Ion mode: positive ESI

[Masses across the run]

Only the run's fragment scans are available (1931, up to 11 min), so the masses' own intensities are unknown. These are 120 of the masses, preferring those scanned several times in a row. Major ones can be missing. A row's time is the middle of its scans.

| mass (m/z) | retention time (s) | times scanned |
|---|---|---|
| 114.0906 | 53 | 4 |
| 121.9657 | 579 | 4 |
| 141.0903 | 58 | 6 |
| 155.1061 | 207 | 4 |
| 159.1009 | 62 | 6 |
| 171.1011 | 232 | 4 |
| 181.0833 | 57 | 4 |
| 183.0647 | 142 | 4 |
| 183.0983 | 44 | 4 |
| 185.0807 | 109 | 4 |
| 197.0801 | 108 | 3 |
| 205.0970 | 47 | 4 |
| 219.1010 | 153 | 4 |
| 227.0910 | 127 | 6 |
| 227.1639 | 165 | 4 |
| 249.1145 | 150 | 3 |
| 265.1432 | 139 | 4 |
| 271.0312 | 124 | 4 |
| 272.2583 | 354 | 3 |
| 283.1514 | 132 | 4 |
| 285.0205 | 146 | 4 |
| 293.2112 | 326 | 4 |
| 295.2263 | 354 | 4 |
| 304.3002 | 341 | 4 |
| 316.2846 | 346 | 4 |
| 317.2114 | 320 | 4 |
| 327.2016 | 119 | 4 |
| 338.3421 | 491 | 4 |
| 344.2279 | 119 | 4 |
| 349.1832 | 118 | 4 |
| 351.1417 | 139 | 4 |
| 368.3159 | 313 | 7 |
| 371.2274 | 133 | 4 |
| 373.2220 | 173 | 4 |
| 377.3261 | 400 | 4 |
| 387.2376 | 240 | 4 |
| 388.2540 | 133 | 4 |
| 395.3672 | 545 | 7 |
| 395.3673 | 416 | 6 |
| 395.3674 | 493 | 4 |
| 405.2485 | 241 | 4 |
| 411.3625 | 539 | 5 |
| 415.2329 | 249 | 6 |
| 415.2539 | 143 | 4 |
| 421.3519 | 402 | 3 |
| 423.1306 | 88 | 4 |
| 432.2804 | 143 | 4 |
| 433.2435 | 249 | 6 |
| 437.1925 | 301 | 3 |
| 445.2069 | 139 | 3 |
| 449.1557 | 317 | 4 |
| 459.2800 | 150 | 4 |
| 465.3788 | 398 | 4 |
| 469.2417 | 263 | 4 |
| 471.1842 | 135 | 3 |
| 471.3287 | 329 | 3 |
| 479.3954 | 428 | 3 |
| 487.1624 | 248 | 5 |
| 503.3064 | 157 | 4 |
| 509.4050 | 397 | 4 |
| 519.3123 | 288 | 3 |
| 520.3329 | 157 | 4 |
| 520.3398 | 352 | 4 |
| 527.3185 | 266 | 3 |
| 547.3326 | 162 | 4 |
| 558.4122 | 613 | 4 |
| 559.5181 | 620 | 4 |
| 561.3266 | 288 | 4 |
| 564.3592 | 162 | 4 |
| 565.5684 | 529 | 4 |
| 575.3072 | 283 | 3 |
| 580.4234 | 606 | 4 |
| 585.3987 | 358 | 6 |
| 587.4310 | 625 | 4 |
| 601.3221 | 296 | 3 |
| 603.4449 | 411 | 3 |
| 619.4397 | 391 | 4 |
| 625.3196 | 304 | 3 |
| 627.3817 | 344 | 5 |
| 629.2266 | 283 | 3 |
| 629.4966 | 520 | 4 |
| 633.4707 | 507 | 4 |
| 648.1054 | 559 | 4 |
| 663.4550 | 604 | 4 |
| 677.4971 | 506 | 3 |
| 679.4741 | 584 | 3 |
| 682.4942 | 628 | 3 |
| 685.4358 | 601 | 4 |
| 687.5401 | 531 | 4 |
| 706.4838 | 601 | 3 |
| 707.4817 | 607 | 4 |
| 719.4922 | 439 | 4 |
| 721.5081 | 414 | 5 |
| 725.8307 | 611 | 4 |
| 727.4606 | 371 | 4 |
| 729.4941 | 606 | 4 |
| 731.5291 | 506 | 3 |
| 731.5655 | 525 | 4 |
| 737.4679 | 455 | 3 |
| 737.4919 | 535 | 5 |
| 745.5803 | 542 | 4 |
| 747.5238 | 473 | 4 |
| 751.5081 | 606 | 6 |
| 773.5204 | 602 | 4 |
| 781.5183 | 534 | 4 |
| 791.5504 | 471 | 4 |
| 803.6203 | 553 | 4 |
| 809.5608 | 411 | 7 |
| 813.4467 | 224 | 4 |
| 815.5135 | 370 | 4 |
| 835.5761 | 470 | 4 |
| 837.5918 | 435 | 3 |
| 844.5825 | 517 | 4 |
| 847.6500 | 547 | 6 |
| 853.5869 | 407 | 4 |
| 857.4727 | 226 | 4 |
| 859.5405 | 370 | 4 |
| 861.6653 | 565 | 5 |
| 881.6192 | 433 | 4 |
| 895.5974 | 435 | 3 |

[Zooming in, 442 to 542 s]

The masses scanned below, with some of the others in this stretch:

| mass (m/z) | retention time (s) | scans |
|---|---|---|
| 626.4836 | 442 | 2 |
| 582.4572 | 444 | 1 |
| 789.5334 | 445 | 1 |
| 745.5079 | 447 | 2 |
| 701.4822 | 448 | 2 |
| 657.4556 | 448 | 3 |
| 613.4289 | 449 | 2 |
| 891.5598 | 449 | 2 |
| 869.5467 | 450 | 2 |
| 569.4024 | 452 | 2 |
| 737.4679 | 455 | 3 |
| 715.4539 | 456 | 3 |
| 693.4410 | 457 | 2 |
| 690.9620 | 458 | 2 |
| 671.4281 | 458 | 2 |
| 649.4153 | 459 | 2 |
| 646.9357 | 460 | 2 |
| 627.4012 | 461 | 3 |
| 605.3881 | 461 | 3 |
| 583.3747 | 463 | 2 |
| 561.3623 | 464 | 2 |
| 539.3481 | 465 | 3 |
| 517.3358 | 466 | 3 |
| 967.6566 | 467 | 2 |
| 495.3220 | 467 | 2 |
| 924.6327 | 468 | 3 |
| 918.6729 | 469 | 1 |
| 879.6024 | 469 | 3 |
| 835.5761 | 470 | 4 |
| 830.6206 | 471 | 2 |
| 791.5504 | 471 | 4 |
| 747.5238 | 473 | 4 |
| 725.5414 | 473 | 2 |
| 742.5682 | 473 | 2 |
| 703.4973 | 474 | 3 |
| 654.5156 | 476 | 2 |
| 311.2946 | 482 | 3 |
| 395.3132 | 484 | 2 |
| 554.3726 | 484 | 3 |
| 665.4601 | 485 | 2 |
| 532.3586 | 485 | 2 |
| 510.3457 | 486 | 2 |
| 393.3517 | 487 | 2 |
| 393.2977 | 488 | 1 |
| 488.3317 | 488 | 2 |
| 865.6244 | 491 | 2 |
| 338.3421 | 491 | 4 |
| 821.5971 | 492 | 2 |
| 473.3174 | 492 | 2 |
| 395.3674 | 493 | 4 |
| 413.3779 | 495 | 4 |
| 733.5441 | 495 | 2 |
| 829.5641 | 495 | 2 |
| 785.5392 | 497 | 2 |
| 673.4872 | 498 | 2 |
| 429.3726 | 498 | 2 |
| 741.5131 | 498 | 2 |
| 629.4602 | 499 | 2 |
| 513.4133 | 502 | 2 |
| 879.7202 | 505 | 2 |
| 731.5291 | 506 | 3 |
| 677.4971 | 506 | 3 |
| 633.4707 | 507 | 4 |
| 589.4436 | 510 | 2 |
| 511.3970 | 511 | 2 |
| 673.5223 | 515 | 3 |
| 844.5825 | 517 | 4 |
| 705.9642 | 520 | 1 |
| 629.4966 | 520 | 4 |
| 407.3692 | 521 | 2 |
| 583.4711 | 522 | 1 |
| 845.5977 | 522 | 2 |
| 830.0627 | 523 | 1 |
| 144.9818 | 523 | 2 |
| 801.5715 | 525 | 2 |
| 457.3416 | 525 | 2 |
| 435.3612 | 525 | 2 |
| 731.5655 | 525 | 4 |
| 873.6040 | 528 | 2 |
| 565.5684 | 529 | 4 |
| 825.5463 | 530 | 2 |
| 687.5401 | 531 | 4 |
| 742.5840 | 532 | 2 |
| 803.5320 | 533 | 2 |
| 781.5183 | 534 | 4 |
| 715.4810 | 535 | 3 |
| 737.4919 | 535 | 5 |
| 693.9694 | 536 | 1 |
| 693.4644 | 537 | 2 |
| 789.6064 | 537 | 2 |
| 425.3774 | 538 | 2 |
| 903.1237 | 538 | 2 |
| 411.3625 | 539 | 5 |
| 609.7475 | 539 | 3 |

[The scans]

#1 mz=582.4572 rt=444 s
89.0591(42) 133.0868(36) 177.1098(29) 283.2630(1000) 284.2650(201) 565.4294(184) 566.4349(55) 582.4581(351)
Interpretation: [M+NH4]+ of C30H60O9; probably CCCCCCCCCCCCCCCC(=O)OCCOCCOCCOCCOCCOCCOCCO or a near isomer. Likely class: Fatty Acyls.
Peaks:
89.0591 = C4H9O2+
283.2630 = C18H35O2+
565.4294 = C30H61O9+
582.4581 = C30H64NO9+ precursor

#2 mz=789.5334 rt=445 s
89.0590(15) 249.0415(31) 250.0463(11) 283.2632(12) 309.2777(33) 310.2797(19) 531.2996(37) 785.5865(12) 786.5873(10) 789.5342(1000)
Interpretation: Fragments with one fitting formula: 89.0590 C4H9O2+.

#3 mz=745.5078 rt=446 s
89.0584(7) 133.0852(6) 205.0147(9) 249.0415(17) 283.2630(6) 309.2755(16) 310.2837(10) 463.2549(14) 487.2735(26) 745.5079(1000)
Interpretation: Best ion formula, uncertain: C38H74NaO12+. This scan alone may not settle the call.

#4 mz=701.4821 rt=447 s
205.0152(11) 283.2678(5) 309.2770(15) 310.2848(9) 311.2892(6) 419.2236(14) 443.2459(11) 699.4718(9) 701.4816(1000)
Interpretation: Best ion formula, uncertain: C36H70NaO11+. This scan alone may not settle the call.
Chance of each structure for C36H70O11 [M+Na]+:
CCCCCCCCC=CCCCCCCCC(=O)OCCOCCOCCOCCOCCOCCOCCOCCOCCO 0.28
none of these 0.72
Peaks:
309.2770 = C20H37O2+
419.2236 = C18H36NaO9+
443.2459 = C19H39O11+
701.4816 = C36H70NaO11+ precursor

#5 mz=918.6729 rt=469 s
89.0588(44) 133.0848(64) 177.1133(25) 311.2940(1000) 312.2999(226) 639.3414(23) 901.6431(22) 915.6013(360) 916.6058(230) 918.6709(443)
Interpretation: Best ion formula, uncertain: C46H96NO16+.
Chance of each structure for C46H92O16 [M+NH4]+:
CCCCCCCCCCCCCCCCCC(=O)OCCOCCOCCOCCOCCOCCOCCOCCOCCOCCOCCOCCOCCOCCO 0.36
none of these 0.64
Peaks:
89.0588 = C4H9O2+
133.0848 = C6H13O3+
311.2940 = C20H39O2+
918.6709 = C46H96NO16+ precursor

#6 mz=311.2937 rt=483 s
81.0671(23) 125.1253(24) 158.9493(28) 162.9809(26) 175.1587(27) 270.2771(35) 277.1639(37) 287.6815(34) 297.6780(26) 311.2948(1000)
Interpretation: Composition C20H39O2+; not identified further. This scan alone may not settle the call.

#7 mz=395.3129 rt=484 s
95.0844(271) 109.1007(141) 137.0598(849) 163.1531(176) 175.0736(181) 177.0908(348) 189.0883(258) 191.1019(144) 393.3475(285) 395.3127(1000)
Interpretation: Fragments with one fitting formula: 137.0598 C8H9O2+, 109.1007 C8H13+, 95.0844 C7H11+.

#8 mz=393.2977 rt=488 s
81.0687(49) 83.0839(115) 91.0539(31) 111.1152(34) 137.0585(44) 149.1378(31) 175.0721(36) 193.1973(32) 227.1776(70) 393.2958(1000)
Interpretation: Best ion formula, uncertain: C22H42NaO4+. This scan alone may not settle the call.

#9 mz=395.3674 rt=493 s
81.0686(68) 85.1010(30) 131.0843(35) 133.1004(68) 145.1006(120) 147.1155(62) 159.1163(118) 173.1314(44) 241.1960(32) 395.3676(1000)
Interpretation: Best ion formula, uncertain: C29H47+.
Chance of each structure:
Ikshusterol, CCC(CCC(C)C1CCC2C3C(O)C=C4CC(O)CCC4(C)C3CCC12C)C(C)C as [M+H-2H2O]+ 0.19
Stigmast-4-ene-3,6-diol, CCC(CCC(C)C1CCC2C3CC(O)C4=CC(O)CCC4(C)C3CCC12C)C(C)C as [M+H-2H2O]+ 0.04
CCC(CCC(C)C1CCC2C3C=CC4=CC=CCC4(C)C3CCC12C)C(C)C as [M+H]+ 0.04
none of these 0.73
Peaks:
85.1010 = C6H13+
131.0843 = C10H11+
133.1004 = C10H13+
145.1006 = C11H13+
147.1155 = C11H15+
159.1163 = C12H15+
173.1314 = C13H17+
395.3676 = C29H47+ precursor

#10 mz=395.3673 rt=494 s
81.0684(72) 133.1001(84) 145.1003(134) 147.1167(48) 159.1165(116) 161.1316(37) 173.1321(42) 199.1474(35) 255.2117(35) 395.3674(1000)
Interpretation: Best ion formula, uncertain: C29H47+.
Chance of each structure:
Ikshusterol, CCC(CCC(C)C1CCC2C3C(O)C=C4CC(O)CCC4(C)C3CCC12C)C(C)C as [M+H-2H2O]+ 0.19
Stigmast-4-ene-3,6-diol, CCC(CCC(C)C1CCC2C3CC(O)C4=CC(O)CCC4(C)C3CCC12C)C(C)C as [M+H-2H2O]+ 0.04
CCC(CCC(C)C1CCC2C3C=CC4=CC=CCC4(C)C3CCC12C)C(C)C as [M+H]+ 0.04
none of these 0.73
Peaks:
133.1001 = C10H13+
145.1003 = C11H13+
147.1167 = C11H15+
159.1165 = C12H15+
161.1316 = C12H17+
173.1321 = C13H17+
199.1474 = C15H19+
395.3674 = C29H47+ precursor

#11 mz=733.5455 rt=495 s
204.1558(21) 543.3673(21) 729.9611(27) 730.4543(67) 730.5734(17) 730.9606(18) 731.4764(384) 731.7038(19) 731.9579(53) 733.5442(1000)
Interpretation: Best ion formula, uncertain: C38H78NaO11+. This ion alone may not settle the call.

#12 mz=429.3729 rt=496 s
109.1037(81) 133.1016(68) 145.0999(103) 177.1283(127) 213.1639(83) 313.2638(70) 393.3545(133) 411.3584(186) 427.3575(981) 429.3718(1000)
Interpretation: Composition C29H49O2+; not identified further.

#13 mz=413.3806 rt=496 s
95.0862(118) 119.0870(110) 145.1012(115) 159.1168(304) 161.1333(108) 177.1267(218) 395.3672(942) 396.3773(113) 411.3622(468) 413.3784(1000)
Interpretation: Ranked ion formulas (unconfirmed): C26H53OS+ 0.15. Fragments with one fitting formula: 159.1168 C12H15+, 145.1012 C11H13+.

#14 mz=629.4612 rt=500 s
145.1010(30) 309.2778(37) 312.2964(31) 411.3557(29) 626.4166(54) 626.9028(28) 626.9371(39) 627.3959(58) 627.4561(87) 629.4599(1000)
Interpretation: Fragments with one fitting formula: 145.1010 C11H13+.

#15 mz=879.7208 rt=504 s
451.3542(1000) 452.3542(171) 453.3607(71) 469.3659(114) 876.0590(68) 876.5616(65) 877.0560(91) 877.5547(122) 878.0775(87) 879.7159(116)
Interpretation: Best ion formula, uncertain: C58H96NaO4+.
Peaks:
469.3659 = C31H49O3+
879.7159 = C58H96NaO4+ precursor

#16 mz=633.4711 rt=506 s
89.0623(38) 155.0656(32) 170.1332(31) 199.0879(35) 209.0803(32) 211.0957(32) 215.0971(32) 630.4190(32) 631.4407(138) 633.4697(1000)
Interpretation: Best ion formula, uncertain: C38H65O7+. This scan alone may not settle the call.

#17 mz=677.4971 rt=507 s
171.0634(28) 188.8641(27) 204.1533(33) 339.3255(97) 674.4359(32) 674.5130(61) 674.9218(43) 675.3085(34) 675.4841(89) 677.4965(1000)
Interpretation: Best ion formula, uncertain: C40H69O8+.

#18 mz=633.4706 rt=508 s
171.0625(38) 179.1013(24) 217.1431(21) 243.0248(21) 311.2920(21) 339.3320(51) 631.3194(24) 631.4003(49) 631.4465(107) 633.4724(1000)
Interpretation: Best ion formula, uncertain: C38H65O7+. This scan alone may not settle the call.

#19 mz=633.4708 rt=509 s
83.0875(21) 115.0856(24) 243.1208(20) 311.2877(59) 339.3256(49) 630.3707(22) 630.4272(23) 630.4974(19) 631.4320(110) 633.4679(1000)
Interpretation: Best ion formula, uncertain: C38H65O7+. This scan alone may not settle the call.

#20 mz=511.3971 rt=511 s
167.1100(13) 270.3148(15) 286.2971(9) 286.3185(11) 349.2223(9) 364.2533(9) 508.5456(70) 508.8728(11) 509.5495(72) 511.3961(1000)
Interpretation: Composition C28H56NaO6+; not identified further. This ion alone may not settle the call.

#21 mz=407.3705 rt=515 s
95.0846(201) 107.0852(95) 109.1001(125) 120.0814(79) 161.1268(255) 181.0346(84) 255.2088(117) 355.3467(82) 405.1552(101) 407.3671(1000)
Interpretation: Fragments with one fitting formula: 109.1001 C8H13+, 107.0852 C8H11+, 95.0846 C7H11+.

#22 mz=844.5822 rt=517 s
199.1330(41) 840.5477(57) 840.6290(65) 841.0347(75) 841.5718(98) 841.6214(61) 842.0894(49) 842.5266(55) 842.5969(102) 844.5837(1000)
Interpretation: Best ion formula, uncertain: C47H84NNaO8P+. This ion alone may not settle the call.

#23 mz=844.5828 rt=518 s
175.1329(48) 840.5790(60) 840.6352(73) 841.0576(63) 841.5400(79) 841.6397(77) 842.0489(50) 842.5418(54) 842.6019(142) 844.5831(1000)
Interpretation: Best ion formula, uncertain: C47H84NNaO8P+. This ion alone may not settle the call.

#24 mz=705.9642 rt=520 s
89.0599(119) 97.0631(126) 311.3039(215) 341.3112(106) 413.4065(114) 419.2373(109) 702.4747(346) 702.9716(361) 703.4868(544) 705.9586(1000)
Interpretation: Fragments with one fitting formula: 89.0599 C4H9O2+.

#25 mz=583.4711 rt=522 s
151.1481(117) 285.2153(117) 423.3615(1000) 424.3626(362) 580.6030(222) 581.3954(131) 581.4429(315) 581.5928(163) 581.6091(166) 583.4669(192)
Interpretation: Best ion formula, uncertain: C38H63O4+.

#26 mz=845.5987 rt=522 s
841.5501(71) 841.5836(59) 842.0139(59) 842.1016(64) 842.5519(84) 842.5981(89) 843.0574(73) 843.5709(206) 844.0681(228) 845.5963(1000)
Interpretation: Best ion formula, uncertain: C44H86NaO13+. This scan alone may not settle the call.

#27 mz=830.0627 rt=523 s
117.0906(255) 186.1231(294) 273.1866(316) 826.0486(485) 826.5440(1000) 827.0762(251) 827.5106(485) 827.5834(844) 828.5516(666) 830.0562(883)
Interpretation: Fragments with one fitting formula: 117.0906 C6H13O2+.

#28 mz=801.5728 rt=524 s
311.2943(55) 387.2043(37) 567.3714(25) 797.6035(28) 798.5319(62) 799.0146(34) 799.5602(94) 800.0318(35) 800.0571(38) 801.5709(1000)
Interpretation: Best ion formula, uncertain: C42H82NaO12+. This scan alone may not settle the call.

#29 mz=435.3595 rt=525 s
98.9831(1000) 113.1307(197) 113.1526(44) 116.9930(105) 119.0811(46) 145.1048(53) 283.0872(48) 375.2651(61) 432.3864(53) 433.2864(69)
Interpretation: [M+H]+ of C24H51O4P; best candidate, uncertain: Tris(2-ethylhexyl)phosphate, CCCCC(CC)COP(=O)(OCC(CC)CCCC)OCC(CC)CCCC.
Chance of each structure for C24H51O4P [M+H]+:
Tris(2-ethylhexyl)phosphate, CCCCC(CC)COP(=O)(OCC(CC)CCCC)OCC(CC)CCCC 0.58
trioctyl phosphate, CCCCCCCCOP(=O)(OCCCCCCCC)OCCCCCCCC 0.03
none of these 0.39
Peaks:
98.9831 = H4O4P+

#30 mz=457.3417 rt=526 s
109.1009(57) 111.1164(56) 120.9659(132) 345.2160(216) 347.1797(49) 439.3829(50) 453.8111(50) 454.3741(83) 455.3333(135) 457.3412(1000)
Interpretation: Elutes with scan 29, and the two masses fit one molecule, C24H51O4P, as [M+H]+ there and [M+Na]+ here. The ion is then C24H51NaO4P+.

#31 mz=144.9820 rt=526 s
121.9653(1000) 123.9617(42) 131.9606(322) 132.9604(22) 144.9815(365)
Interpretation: Reads as inorganic or metal-containing ion.

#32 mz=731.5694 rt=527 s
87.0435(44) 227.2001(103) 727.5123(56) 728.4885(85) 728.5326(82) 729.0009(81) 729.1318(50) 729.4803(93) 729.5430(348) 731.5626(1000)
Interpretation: Fragments with one fitting formula: 87.0435 C4H7O2+.

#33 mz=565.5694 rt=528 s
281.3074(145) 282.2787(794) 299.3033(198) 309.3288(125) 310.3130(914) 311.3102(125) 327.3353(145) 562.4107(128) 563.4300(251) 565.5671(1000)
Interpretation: Best ion formula, uncertain: C36H73N2O2+. This scan alone may not settle the call.

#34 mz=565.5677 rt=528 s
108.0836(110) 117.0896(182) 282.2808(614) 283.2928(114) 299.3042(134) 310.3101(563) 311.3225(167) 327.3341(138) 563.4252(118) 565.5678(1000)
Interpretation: Composition C36H73N2O2+; not identified further. This scan alone may not settle the call.

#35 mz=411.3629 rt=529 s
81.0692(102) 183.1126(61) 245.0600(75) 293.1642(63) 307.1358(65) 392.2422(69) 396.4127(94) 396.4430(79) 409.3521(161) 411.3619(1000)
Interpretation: Best ion formula, uncertain: C29H47O+. This scan alone may not settle the call.

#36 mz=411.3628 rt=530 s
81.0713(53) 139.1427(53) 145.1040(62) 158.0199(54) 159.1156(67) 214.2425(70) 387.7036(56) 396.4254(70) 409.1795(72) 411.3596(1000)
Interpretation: Best ion formula, uncertain: C29H47O+. This scan alone may not settle the call.

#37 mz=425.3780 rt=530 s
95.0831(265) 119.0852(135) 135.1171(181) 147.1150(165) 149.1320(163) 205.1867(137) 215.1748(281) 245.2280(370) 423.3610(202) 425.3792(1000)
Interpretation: Fragments with one fitting formula: 149.1320 C11H17+, 135.1171 C10H15+, 119.0852 C9H11+.

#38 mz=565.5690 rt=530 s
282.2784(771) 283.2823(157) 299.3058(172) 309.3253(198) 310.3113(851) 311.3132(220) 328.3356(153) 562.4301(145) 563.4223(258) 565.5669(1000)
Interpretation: Best ion formula, uncertain: C36H73N2O2+. This scan alone may not settle the call.

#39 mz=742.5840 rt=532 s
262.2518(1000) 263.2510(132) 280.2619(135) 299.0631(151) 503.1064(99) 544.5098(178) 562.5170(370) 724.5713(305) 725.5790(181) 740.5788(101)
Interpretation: C42H80NO9+; most likely C42H79NO9 as [M+H]+. No structure assigned.
Peaks:
262.2518 = C18H32N+
280.2619 = C18H34NO+
562.5170 = C36H68NO3+
724.5713 = C42H78NO8+
725.5790 = C42H79NO8+•

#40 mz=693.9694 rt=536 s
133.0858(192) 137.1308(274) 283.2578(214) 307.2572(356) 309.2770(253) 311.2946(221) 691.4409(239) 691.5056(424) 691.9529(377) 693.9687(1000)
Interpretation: Fragments with one fitting formula: 133.0858 C6H13O3+.

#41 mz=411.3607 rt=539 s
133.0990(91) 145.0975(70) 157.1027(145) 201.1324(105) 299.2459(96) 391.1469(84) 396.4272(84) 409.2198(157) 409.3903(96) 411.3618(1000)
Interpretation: Best ion formula, uncertain: C29H47O+. This scan alone may not settle the call.

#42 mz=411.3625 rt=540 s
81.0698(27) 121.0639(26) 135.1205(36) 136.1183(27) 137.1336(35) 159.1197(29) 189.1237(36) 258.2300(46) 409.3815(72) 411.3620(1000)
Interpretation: Composition C29H47O+; not identified further. This scan alone may not settle the call.

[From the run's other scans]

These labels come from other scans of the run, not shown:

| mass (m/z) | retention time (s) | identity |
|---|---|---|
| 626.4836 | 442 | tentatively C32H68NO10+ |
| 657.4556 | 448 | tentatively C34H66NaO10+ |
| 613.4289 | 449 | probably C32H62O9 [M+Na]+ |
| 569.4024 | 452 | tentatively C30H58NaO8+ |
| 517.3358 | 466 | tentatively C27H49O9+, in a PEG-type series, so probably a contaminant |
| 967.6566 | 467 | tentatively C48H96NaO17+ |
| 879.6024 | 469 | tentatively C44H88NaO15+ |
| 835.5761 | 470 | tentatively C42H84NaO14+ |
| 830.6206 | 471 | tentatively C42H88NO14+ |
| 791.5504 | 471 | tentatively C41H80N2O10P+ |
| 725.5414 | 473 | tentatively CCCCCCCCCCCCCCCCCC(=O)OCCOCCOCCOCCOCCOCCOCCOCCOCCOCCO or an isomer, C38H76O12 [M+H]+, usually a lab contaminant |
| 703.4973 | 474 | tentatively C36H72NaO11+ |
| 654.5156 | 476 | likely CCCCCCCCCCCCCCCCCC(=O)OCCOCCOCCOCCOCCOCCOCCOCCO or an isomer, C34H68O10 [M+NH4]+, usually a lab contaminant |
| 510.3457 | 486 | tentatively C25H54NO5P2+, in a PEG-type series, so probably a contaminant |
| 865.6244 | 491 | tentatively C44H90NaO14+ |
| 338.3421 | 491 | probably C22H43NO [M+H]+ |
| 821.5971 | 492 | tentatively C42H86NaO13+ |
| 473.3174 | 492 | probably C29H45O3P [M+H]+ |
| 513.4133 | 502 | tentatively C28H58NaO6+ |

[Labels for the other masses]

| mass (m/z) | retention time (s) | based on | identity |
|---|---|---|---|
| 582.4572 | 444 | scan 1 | likely CCCCCCCCCCCCCCCC(=O)OCCOCCOCCOCCOCCOCCOCCO or an isomer, C30H60O9 [M+NH4]+, usually a lab contaminant |
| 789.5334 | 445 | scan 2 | unknown |
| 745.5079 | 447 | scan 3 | tentatively C38H74NaO12+ |
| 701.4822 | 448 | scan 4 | tentatively C36H70NaO11+ |
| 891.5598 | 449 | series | probably a PEG-type polymer or detergent, in a series with steps of C2H4O |
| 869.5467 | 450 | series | probably a PEG-type polymer or detergent, in a series with steps of C2H4O |
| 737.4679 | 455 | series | probably a PEG-type polymer or detergent, in a series with steps of C2H4O |
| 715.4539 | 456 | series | probably a PEG-type polymer or detergent, in a series with steps of C2H4O |
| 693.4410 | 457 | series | probably a PEG-type polymer or detergent, in a series with steps of C2H4O |
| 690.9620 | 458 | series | probably a PEG-type polymer or detergent, in a series with steps of C2H4O |
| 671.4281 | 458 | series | probably a PEG-type polymer or detergent, in a series with steps of C2H4O |
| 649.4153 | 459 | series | probably a PEG-type polymer or detergent, in a series with steps of C2H4O |
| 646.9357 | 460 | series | probably a PEG-type polymer or detergent, in a series with steps of C2H4O |
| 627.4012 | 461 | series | probably a PEG-type polymer or detergent, in a series with steps of C2H4O |
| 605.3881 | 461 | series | probably a PEG-type polymer or detergent, in a series with steps of C2H4O |
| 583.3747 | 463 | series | probably a PEG-type polymer or detergent, in a series with steps of C2H4O |
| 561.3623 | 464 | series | probably a PEG-type polymer or detergent, in a series with steps of C2H4O |
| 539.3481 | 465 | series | probably a PEG-type polymer or detergent, in a series with steps of C2H4O |
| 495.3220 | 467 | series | probably a PEG-type polymer or detergent, in a series with steps of C2H4O |
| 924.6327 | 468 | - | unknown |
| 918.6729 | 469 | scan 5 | tentatively C46H96NO16+ |
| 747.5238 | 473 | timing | probably [M+Na]+ of the molecule that gives 725.5414 (C38H76O12), usually a lab contaminant |
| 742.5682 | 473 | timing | probably [M+NH4]+ of the molecule that gives 725.5414 (C38H76O12), usually a lab contaminant |
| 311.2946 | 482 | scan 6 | probably C20H39O2+ |
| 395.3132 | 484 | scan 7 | unknown |
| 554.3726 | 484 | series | probably a PEG-type polymer or detergent, in a series with steps of C2H4O |
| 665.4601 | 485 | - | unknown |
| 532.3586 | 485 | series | probably a PEG-type polymer or detergent, in a series with steps of C2H4O |
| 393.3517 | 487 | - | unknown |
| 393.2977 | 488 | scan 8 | tentatively C22H42NaO4+ |
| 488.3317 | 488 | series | probably a PEG-type polymer or detergent, in a series with steps of C2H4O |
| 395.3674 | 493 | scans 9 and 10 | tentatively C29H47+ |
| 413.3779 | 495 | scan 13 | unknown |
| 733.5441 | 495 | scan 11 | tentatively C38H78NaO11+ |
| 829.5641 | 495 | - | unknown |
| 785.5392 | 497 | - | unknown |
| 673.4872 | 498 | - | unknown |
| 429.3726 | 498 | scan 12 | probably C29H49O2+ |
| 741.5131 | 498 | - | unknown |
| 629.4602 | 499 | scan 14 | unknown |
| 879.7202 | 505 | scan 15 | tentatively C58H96NaO4+ |
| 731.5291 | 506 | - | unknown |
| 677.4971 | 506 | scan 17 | tentatively C40H69O8+ |
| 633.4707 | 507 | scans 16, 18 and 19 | tentatively C38H65O7+ |
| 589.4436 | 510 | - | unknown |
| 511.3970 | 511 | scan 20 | probably C28H56NaO6+ |
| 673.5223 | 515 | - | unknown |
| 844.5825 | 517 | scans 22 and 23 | tentatively C47H84NNaO8P+ |
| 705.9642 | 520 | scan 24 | unknown |
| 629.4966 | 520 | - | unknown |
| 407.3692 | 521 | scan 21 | unknown |
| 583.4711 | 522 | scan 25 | tentatively C38H63O4+ |
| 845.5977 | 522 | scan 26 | tentatively C44H86NaO13+ |
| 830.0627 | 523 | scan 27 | unknown |
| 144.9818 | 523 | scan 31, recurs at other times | probably an inorganic or metal-containing ion (perhaps background, or a peak's tail) |
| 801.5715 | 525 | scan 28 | tentatively C42H82NaO12+ |
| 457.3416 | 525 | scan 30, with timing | probably [M+Na]+ of the molecule that gives 435.3612 (tentatively Tris(2-ethylhexyl)phosphate), usually a lab contaminant |
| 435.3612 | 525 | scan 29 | tentatively Tris(2-ethylhexyl)phosphate, C24H51O4P [M+H]+, usually a lab contaminant |
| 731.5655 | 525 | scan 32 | unknown |
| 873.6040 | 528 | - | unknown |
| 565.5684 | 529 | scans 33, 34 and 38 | tentatively C36H73N2O2+ |
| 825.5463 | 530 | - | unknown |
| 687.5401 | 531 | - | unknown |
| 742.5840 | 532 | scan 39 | probably C42H79NO9 [M+H]+ |
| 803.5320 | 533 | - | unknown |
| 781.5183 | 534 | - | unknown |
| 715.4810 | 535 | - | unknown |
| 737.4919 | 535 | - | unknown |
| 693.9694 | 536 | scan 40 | unknown |
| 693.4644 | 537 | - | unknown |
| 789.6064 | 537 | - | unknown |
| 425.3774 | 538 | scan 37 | unknown |
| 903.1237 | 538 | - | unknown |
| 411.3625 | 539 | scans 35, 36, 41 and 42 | tentatively C29H47O+ |
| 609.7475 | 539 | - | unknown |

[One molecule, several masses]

- At 473 s, 3 masses probably come from one molecule, tentatively CCCCCCCCCCCCCCCCCC(=O)OCCOCCOCCOCCOCCOCCOCCOCCOCCOCCO or an isomer (C38H76O12), usually a lab contaminant: 725.5414 [M+H]+, 747.5238 [M+Na]+ and 742.5682 [M+NH4]+.
- At 525 s, 2 masses probably come from one molecule, tentatively Tris(2-ethylhexyl)phosphate (C24H51O4P), usually a lab contaminant: 435.3612 [M+H]+ and 457.3416 [M+Na]+.